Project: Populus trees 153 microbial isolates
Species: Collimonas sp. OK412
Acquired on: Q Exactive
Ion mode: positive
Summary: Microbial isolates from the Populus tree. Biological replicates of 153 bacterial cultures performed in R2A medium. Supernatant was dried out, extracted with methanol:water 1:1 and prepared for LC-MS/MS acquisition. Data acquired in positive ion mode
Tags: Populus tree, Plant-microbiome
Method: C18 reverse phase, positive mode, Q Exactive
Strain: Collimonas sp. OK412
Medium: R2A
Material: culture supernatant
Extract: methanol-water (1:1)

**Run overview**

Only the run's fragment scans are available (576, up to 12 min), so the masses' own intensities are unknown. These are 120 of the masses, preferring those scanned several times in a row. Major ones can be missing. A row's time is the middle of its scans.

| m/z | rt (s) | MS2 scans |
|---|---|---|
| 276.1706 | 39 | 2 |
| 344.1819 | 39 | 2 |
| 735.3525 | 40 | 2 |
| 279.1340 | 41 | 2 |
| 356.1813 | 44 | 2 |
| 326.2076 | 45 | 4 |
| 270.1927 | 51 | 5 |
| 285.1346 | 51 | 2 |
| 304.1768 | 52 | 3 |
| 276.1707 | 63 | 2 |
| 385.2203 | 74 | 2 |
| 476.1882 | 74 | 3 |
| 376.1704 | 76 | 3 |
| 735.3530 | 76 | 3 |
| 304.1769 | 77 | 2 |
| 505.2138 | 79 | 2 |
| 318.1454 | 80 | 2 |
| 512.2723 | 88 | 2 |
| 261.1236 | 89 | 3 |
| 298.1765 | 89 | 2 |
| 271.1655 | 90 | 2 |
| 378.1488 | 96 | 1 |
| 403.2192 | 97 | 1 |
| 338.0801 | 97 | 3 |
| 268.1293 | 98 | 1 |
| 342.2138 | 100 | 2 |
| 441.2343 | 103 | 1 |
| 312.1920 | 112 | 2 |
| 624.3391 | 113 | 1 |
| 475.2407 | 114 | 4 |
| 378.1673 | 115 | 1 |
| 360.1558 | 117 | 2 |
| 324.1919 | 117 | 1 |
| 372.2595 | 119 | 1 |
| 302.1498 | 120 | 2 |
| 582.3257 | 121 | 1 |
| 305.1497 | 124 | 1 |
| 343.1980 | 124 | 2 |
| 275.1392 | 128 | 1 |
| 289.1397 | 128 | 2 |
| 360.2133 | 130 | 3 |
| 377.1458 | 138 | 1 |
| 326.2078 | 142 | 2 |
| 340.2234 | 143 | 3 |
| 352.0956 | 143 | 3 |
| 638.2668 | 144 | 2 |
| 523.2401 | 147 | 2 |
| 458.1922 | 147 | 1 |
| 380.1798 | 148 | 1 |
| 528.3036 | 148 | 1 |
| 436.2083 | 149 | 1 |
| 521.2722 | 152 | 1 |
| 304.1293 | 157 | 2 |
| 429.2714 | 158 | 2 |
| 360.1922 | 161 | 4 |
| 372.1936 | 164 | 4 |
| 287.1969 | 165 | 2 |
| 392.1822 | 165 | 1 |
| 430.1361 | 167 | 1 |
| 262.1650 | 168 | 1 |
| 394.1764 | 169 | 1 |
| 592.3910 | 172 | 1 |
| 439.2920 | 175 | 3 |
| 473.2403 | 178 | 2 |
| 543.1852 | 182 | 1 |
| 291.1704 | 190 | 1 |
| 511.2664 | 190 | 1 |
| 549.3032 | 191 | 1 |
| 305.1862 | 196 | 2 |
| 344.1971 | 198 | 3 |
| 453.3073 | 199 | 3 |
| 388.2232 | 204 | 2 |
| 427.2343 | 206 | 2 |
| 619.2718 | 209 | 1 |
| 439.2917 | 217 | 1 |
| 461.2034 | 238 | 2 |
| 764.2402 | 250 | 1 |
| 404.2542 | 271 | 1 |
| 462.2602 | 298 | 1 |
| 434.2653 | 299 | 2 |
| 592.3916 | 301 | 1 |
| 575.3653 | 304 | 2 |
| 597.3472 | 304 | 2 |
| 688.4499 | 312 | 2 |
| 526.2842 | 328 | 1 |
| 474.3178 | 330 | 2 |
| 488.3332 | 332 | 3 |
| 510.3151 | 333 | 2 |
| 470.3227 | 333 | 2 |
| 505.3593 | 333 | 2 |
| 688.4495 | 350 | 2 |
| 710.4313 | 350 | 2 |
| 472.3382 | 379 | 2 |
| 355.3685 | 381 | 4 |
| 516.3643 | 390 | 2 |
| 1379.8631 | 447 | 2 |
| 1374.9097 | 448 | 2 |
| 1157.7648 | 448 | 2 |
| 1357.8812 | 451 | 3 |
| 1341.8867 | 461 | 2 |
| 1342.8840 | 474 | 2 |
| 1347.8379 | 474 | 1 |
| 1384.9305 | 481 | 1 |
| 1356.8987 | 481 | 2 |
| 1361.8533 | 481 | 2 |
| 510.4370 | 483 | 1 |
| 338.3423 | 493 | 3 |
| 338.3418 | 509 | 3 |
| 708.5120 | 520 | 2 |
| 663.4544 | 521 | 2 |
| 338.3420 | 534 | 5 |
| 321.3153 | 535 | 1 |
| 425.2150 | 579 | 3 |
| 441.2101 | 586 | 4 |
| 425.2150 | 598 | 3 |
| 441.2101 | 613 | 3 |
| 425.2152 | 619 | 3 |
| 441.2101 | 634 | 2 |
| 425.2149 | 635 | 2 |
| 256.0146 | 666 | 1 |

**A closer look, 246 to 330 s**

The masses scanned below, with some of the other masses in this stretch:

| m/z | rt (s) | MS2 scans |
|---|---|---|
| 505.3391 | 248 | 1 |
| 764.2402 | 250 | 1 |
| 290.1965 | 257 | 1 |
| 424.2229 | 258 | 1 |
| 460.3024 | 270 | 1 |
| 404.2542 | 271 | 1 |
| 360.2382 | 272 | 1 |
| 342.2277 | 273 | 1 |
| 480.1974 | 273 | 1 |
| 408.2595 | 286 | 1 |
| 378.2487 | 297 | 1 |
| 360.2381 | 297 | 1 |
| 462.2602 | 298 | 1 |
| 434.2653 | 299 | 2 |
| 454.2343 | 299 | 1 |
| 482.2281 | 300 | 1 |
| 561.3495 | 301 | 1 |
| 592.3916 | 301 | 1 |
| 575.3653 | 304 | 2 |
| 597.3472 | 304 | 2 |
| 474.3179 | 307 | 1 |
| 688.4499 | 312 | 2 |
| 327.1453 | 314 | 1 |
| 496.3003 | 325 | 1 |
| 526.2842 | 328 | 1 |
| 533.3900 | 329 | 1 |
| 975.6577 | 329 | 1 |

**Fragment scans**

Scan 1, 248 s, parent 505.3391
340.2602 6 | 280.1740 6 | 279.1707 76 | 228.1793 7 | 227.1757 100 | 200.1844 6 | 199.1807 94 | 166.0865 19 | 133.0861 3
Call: C27H45N4O5+; most likely C27H44N4O5 as [M+H]+. No structure assigned. (p = 0.98).
Peak formulas, by exact mass:
  m/z 166.0865 C9H12NO2+
  m/z 199.1807 C11H23N2O+
  m/z 227.1757 C12H23N2O2+
  m/z 279.1707 C15H23N2O3+
  m/z 340.2602 C18H34N3O3+ loss of C9H11NO2

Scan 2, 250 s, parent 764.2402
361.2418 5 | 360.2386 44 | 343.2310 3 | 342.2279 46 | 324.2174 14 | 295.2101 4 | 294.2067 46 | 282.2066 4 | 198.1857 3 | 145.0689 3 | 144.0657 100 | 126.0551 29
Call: By mass alone: 144.0657 C6H10NO3+, 126.0551 C6H8NO2+. No confident formula. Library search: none.

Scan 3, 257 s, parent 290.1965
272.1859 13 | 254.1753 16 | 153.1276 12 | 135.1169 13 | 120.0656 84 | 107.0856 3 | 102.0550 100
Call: C14H28NO5+; most likely C14H27NO5 as [M+H]+. No structure assigned. (p = 0.99). Class: Carboxylic acids and derivatives.
Peak formulas, by exact mass:
  m/z 102.0550 C4H8NO2+ loss of C10H20O3
  m/z 120.0656 C4H10NO3+ loss of C10H18O2
  m/z 135.1169 C10H15+
  m/z 153.1276 C10H17O+ loss of C4H11NO4
  m/z 254.1753 C14H24NO3+ loss of 2 H2O
  m/z 272.1859 C14H26NO4+ loss of H2O
Possible structures for C14H27NO5 [M+H]+ (probability):
  0.12 3-hydroxydecanoyl homoserine, CCCCCCCC(O)CC(=O)NC(CCO)C(=O)O (in silico)
  0.88 not listed

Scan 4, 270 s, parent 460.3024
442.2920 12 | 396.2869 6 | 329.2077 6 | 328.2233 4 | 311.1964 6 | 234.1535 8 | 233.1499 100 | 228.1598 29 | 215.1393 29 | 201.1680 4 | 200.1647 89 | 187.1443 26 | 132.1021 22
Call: C22H42N3O7+; most likely C22H41N3O7 as [M+H]+. No structure assigned. (p = 0.99).
Peak formulas, by exact mass:
  m/z 132.1021 C6H14NO2+
  m/z 187.1443 C9H19N2O2+
  m/z 200.1647 C11H22NO2+
  m/z 215.1393 C10H19N2O3+
  m/z 228.1598 C12H22NO3+
  m/z 233.1499 C10H21N2O4+
  m/z 311.1964 C16H27N2O4+ loss of C6H15NO3
  m/z 329.2077 C16H29N2O5+ loss of C6H13NO2
  m/z 396.2869 C21H38N3O4+ loss of CH2O2 + H2O
  m/z 442.2920 C22H40N3O6+ loss of H2O

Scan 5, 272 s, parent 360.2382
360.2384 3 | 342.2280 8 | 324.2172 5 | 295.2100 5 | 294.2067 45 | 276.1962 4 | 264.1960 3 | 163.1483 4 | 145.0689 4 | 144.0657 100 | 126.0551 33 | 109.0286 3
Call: The ion is C18H34NO6+. (p = 1.00).
Peak formulas, by exact mass:
  m/z 126.0551 C6H8NO2+
  m/z 144.0657 C6H10NO3+
  m/z 276.1962 C17H26NO2+
  m/z 294.2067 C17H28NO3+
  m/z 324.2172 C18H30NO4+ loss of 2 H2O
  m/z 342.2280 C18H32NO5+ loss of H2O
  m/z 360.2384 precursor

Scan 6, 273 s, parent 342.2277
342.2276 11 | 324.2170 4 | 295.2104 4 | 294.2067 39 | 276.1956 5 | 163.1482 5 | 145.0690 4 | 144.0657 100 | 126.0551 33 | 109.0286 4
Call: The ion is C18H32NO5+. (p = 0.97).
Peak formulas, by exact mass:
  m/z 126.0551 C6H8NO2+
  m/z 144.0657 C6H10NO3+ loss of C12H22O2
  m/z 163.1482 C12H19+ loss of C6H13NO5
  m/z 276.1956 C17H26NO2+
  m/z 294.2067 C17H28NO3+ loss of CH4O2
  m/z 342.2276 precursor

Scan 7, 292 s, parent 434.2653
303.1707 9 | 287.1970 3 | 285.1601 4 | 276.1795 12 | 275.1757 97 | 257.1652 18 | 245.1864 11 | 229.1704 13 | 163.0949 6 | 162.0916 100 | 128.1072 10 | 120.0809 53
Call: C23H36N3O5+; most likely C23H35N3O5 as [M+H]+. No structure assigned. (p = 0.99).
Peak formulas, by exact mass:
  m/z 120.0809 C8H10N+
  m/z 128.1072 C7H14NO+
  m/z 162.0916 C10H12NO+
  m/z 229.1704 C15H21N2+
  m/z 245.1864 C12H25N2O3+ loss of C11H11NO2
  m/z 257.1652 C16H21N2O+ loss of C7H15NO4
  m/z 275.1757 C16H23N2O2+ loss of C7H13NO3
  m/z 303.1707 C17H23N2O3+ loss of C6H13NO2

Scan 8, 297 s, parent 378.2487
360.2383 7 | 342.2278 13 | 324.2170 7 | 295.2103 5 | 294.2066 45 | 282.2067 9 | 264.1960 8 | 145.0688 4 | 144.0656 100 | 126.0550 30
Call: C18H36NO7+; most likely C18H35NO7 as [M+H]+. No structure assigned. (p = 0.98).
Peak formulas, by exact mass:
  m/z 126.0550 C6H8NO2+
  m/z 144.0656 C6H10NO3+
  m/z 264.1960 C16H26NO2+
  m/z 282.2067 C16H28NO3+
  m/z 294.2066 C17H28NO3+
  m/z 324.2170 C18H30NO4+ loss of 3 H2O
  m/z 342.2278 C18H32NO5+ loss of 2 H2O
  m/z 360.2383 C18H34NO6+ loss of H2O
Possible structures for C18H35NO7 [M+H]+ (probability):
  0.15 CCCCCCCCCC(O)CC(=O)NC1C(O)OC(CO)C(O)C1O (in silico)
  0.09 CCCCCCCCCC(O)CC(=O)NC(C=O)C(O)C(O)C(O)CO
  0.03 CCCCCCCCCCC(O)C(=O)NC1C(O)OC(CO)C(O)C1O (in silico)
  0.73 not listed

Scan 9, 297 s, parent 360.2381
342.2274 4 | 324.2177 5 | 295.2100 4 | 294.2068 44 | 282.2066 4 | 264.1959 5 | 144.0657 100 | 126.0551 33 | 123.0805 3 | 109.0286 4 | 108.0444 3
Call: Elutes with scan 8, and together they fit one molecule, C18H35NO7, as [M+H]+ there and [M+H-H2O]+ here. So this ion is probably C18H34NO6+.
Peak formulas, by exact mass:
  m/z 126.0551 C6H8NO2+
  m/z 144.0657 C6H10NO3+
  m/z 264.1959 C16H26NO2+
  m/z 282.2066 C16H28NO3+ loss of C2H6O3
  m/z 294.2068 C17H28NO3+
  m/z 324.2177 C18H30NO4+ loss of 2 H2O
  m/z 342.2274 C18H32NO5+ loss of H2O

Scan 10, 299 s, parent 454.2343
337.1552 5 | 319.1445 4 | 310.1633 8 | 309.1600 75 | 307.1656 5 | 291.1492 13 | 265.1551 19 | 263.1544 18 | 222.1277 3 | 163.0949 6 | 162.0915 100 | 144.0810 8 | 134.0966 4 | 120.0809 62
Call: C25H32N3O5+; most likely C25H31N3O5 as [M+H]+. No structure assigned. (p = 0.97).
Peak formulas, by exact mass:
  m/z 120.0809 C8H10N+
  m/z 144.0810 C10H10N+
  m/z 162.0915 C10H12NO+
  m/z 263.1544 C18H19N2+ loss of C7H13NO5
  m/z 265.1551 C14H21N2O3+ loss of C11H11NO2
  m/z 291.1492 C19H19N2O+ loss of C6H13NO4
  m/z 307.1656 C16H23N2O4+ loss of C9H9NO
  m/z 309.1600 C19H21N2O2+ loss of C6H11NO3
  m/z 319.1445 C20H19N2O2+ loss of C5H13NO3
  m/z 337.1552 C20H21N2O3+ loss of C5H11NO2
Possible structures for C25H31N3O5 [M+H]+ (probability):
  0.13 CC(C)C(NC(=O)C(Cc1ccccc1)NC(=O)C(Cc1ccccc1)NCC=O)C(=O)O (in silico)
  0.04 CC(=O)NC(Cc1ccccc1)C(=O)NC(Cc1ccccc1)C(=O)NC(C(=O)O)C(C)C (in silico)
  0.83 not listed

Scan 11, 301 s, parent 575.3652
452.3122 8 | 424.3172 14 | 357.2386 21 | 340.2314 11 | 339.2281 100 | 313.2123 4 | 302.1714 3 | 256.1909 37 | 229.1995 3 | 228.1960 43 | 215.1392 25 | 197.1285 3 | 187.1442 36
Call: C27H51N4O9+; most likely C27H50N4O9 as [M+H]+. No structure assigned. (p = 0.99).
Peak formulas, by exact mass:
  m/z 187.1442 C9H19N2O2+
  m/z 215.1392 C10H19N2O3+
  m/z 228.1960 C13H26NO2+
  m/z 256.1909 C14H26NO3+
  m/z 313.2123 C16H29N2O4+
  m/z 339.2281 C18H31N2O4+
  m/z 357.2386 C18H33N2O5+
  m/z 424.3172 C23H42N3O4+ loss of C4H9NO5
  m/z 452.3122 C24H42N3O5+ loss of C3H9NO4

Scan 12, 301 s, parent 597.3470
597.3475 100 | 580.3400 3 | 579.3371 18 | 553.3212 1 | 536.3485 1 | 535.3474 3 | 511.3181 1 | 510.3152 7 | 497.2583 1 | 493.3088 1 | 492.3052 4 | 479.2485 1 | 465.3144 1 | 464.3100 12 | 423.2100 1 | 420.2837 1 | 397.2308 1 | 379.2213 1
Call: Elutes with scan 11, and the two masses fit one molecule, C27H50N4O9, as [M+H]+ there and [M+Na]+ here. So this ion is probably C27H50N4NaO9+.
Peak formulas, by exact mass:
  m/z 379.2213 C18H32N2NaO5+
  m/z 420.2837 C21H39N3NaO4+ loss of C6H11NO5
  m/z 464.3100 C23H43N3NaO5+ loss of C4H7NO4
  m/z 492.3052 C24H43N3NaO6+ loss of C3H7NO3
  m/z 497.2583 C21H38N4NaO8+ loss of C6H12O
  m/z 510.3152 C24H45N3NaO7+ loss of C3H5NO2
  m/z 535.3474 C26H48N4NaO6+ loss of CH2O3
  m/z 553.3212 C25H46N4NaO8+ loss of C2H4O
  m/z 579.3371 C27H48N4NaO8+ loss of H2O
  m/z 597.3475 precursor

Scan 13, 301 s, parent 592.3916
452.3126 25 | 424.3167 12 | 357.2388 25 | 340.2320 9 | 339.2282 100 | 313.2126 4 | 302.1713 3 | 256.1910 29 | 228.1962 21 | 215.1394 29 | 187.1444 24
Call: Appears at about the same time as scan 11, and together they fit one molecule, C27H50N4O9, as [M+H]+ there and [M+NH4]+ here. So this ion is probably C27H54N5O9+.
Peak formulas, by exact mass:
  m/z 187.1444 C9H19N2O2+
  m/z 215.1394 C10H19N2O3+
  m/z 228.1962 C13H26NO2+
  m/z 256.1910 C14H26NO3+
  m/z 339.2282 C18H31N2O4+
  m/z 357.2388 C18H33N2O5+
  m/z 424.3167 C23H42N3O4+ loss of C4H12N2O5
  m/z 452.3126 C24H42N3O5+

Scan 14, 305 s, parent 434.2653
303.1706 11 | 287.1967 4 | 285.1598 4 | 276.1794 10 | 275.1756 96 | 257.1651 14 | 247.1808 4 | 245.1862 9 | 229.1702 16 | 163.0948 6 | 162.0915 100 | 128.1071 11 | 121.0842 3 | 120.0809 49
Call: C23H36N3O5+; most likely C23H35N3O5 as [M+H]+. No structure assigned. (p = 0.99).
Peak formulas, by exact mass:
  m/z 120.0809 C8H10N+
  m/z 128.1071 C7H14NO+
  m/z 162.0915 C10H12NO+
  m/z 229.1702 C15H21N2+
  m/z 245.1862 C12H25N2O3+ loss of C11H11NO2
  m/z 257.1651 C16H21N2O+ loss of C7H15NO4
  m/z 275.1756 C16H23N2O2+ loss of C7H13NO3
  m/z 285.1598 C17H21N2O2+ loss of C6H15NO3
  m/z 303.1706 C17H23N2O3+ loss of C6H13NO2

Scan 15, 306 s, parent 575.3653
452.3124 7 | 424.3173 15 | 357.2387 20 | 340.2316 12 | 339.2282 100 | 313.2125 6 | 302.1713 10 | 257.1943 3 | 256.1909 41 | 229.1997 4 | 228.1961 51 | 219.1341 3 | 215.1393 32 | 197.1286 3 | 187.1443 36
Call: C27H51N4O9+; most likely C27H50N4O9 as [M+H]+. No structure assigned. (p = 0.99).
Peak formulas, by exact mass:
  m/z 187.1443 C9H19N2O2+
  m/z 215.1393 C10H19N2O3+
  m/z 228.1961 C13H26NO2+
  m/z 256.1909 C14H26NO3+
  m/z 302.1713 C13H24N3O5+
  m/z 313.2125 C16H29N2O4+
  m/z 339.2282 C18H31N2O4+
  m/z 357.2387 C18H33N2O5+
  m/z 424.3173 C23H42N3O4+ loss of C4H9NO5
  m/z 452.3124 C24H42N3O5+ loss of C3H9NO4

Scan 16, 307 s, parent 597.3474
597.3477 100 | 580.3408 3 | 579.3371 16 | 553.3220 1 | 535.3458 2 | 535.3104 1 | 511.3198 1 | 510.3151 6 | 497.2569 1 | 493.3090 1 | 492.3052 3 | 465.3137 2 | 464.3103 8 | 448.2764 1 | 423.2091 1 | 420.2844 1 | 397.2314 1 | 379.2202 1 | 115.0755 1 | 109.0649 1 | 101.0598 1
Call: Appears at about the same time as scan 11, and together they fit one molecule, C27H50N4O9, as [M+H]+ there and [M+Na]+ here. That would make the ion C27H50N4NaO9+.
Peak formulas, by exact mass:
  m/z 397.2314 C18H34N2NaO6+
  m/z 464.3103 C23H43N3NaO5+ loss of C4H7NO4
  m/z 492.3052 C24H43N3NaO6+ loss of C3H7NO3
  m/z 510.3151 C24H45N3NaO7+ loss of C3H5NO2
  m/z 535.3458 C26H48N4NaO6+ loss of CH2O3
  m/z 579.3371 C27H48N4NaO8+ loss of H2O
  m/z 597.3477 precursor

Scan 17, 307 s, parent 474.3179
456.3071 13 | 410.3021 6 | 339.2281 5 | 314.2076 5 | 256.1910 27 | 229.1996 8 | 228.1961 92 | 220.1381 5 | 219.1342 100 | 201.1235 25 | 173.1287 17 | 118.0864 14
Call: C23H44N3O7+; most likely C23H43N3O7 as [M+H]+. No structure assigned. (p = 0.98).
Peak formulas, by exact mass:
  m/z 118.0864 C5H12NO2+
  m/z 173.1287 C8H17N2O2+
  m/z 201.1235 C9H17N2O3+
  m/z 219.1342 C9H19N2O4+
  m/z 228.1961 C13H26NO2+
  m/z 256.1910 C14H26NO3+
  m/z 314.2076 C15H28N3O4+ loss of C8H16O3
  m/z 339.2281 C18H31N2O4+ loss of C5H13NO3
  m/z 410.3021 C22H40N3O4+ loss of CH2O2 + H2O
  m/z 456.3071 C23H42N3O6+ loss of H2O

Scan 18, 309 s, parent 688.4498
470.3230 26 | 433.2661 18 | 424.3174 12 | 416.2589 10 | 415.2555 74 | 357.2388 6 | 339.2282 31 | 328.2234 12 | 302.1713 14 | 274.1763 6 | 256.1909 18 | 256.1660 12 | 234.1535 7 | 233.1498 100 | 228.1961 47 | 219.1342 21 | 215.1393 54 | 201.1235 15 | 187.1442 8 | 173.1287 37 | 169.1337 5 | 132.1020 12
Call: C33H62N5O10+; most likely C33H61N5O10 as [M+H]+. No structure assigned. (p = 0.77).
Peak formulas, by exact mass:
  m/z 132.1020 C6H14NO2+
  m/z 169.1337 C9H17N2O+
  m/z 173.1287 C8H17N2O2+
  m/z 187.1442 C9H19N2O2+
  m/z 201.1235 C9H17N2O3+
  m/z 215.1393 C10H19N2O3+
  m/z 219.1342 C9H19N2O4+
  m/z 228.1961 C13H26NO2+
  m/z 233.1498 C10H21N2O4+
  m/z 256.1660 C12H22N3O3+
  m/z 256.1909 C14H26NO3+
  m/z 274.1763 C12H24N3O4+
  m/z 302.1713 C13H24N3O5+
  m/z 328.2234 C16H30N3O4+
  m/z 339.2282 C18H31N2O4+
  m/z 357.2388 C18H33N2O5+
  m/z 424.3174 C23H42N3O4+
  m/z 433.2661 C19H37N4O7+
  m/z 470.3230 C24H44N3O6+

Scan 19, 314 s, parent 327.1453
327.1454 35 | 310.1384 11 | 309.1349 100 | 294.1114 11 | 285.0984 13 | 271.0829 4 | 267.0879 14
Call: Tentative composition C17H19N4O3+. (p = 0.85).
Peak formulas, by exact mass:
  m/z 267.0879 C14H11N4O2+ loss of C3H8O
  m/z 271.0829 C13H11N4O3+ loss of C4H8
  m/z 285.0984 C14H13N4O3+ loss of C3H6
  m/z 294.1114 C16H14N4O2+•
  m/z 309.1349 C17H17N4O2+ loss of H2O
  m/z 327.1454 precursor

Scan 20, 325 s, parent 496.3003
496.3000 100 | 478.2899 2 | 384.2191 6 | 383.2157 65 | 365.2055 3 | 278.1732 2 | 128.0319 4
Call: Tentative composition C23H43N3NaO7+. (p = 0.72).
Peak formulas, by exact mass:
  m/z 128.0319 C3H7NNaO3+
  m/z 365.2055 C17H30N2NaO5+ loss of C6H13NO2
  m/z 383.2157 C17H32N2NaO6+ loss of C6H11NO
  m/z 496.3000 precursor
Possible structures for C23H43N3O7 [M+Na]+ (probability):
  0.20 CCC(C)C(N)C(=O)N1CCCC1C(=O)NCCCCCCOC1OC(C)C(O)C(O)C1O
  0.80 not listed

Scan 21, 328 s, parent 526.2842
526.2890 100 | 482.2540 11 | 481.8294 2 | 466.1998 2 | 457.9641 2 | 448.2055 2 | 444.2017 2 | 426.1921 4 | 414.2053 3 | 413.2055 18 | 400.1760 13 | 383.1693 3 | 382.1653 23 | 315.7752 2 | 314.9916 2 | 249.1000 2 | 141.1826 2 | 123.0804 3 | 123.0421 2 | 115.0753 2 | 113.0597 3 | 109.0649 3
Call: By mass alone: 123.0804 C8H11O+, 115.0753 C6H11O2+, 113.0597 C6H9O2+, 109.0649 C7H9O+. No confident formula. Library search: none.

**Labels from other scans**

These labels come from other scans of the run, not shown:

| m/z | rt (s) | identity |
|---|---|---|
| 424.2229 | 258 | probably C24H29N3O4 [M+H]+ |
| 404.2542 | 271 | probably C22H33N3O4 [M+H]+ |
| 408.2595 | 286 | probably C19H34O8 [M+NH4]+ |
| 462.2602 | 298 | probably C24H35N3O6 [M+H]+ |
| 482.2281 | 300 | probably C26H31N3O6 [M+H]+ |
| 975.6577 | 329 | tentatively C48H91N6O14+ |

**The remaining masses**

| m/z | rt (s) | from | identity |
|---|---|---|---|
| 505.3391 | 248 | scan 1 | probably C27H44N4O5 [M+H]+ |
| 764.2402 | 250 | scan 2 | unknown |
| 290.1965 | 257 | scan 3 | probably C14H27NO5 [M+H]+ |
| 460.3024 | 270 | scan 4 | probably C22H41N3O7 [M+H]+ |
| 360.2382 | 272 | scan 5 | C18H34NO6+ |
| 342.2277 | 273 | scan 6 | C18H32NO5+ |
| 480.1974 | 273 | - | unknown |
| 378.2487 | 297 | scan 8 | probably C18H35NO7 [M+H]+ |
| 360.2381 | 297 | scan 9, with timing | probably [M+H-H2O]+ of the molecule that gives 378.2487 (C18H35NO7) |
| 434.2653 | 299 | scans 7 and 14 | probably C23H35N3O5 [M+H]+ |
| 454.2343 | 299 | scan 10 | probably C25H31N3O5 [M+H]+ |
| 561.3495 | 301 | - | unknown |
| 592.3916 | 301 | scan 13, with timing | probably [M+NH4]+ of the molecule that gives 575.3653 (C27H50N4O9) |
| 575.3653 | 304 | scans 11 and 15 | probably C27H50N4O9 [M+H]+ |
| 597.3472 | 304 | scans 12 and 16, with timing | probably [M+Na]+ of the molecule that gives 575.3653 (C27H50N4O9) |
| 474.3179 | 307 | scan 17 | probably C23H43N3O7 [M+H]+ |
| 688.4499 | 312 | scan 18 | probably C33H61N5O10 [M+H]+ |
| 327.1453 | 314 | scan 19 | tentatively C17H19N4O3+ |
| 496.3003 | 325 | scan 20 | tentatively C23H43N3NaO7+ |
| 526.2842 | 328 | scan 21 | unknown |
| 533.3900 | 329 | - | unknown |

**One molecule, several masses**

- At 297 s, 2 masses probably come from one molecule, C18H35NO7: 378.2487 [M+H]+ and 360.2381 [M+H-H2O]+.
- At 304 s, 3 masses probably come from one molecule, C27H50N4O9: 575.3653 [M+H]+, 597.3472 [M+Na]+ and 592.3916 [M+NH4]+.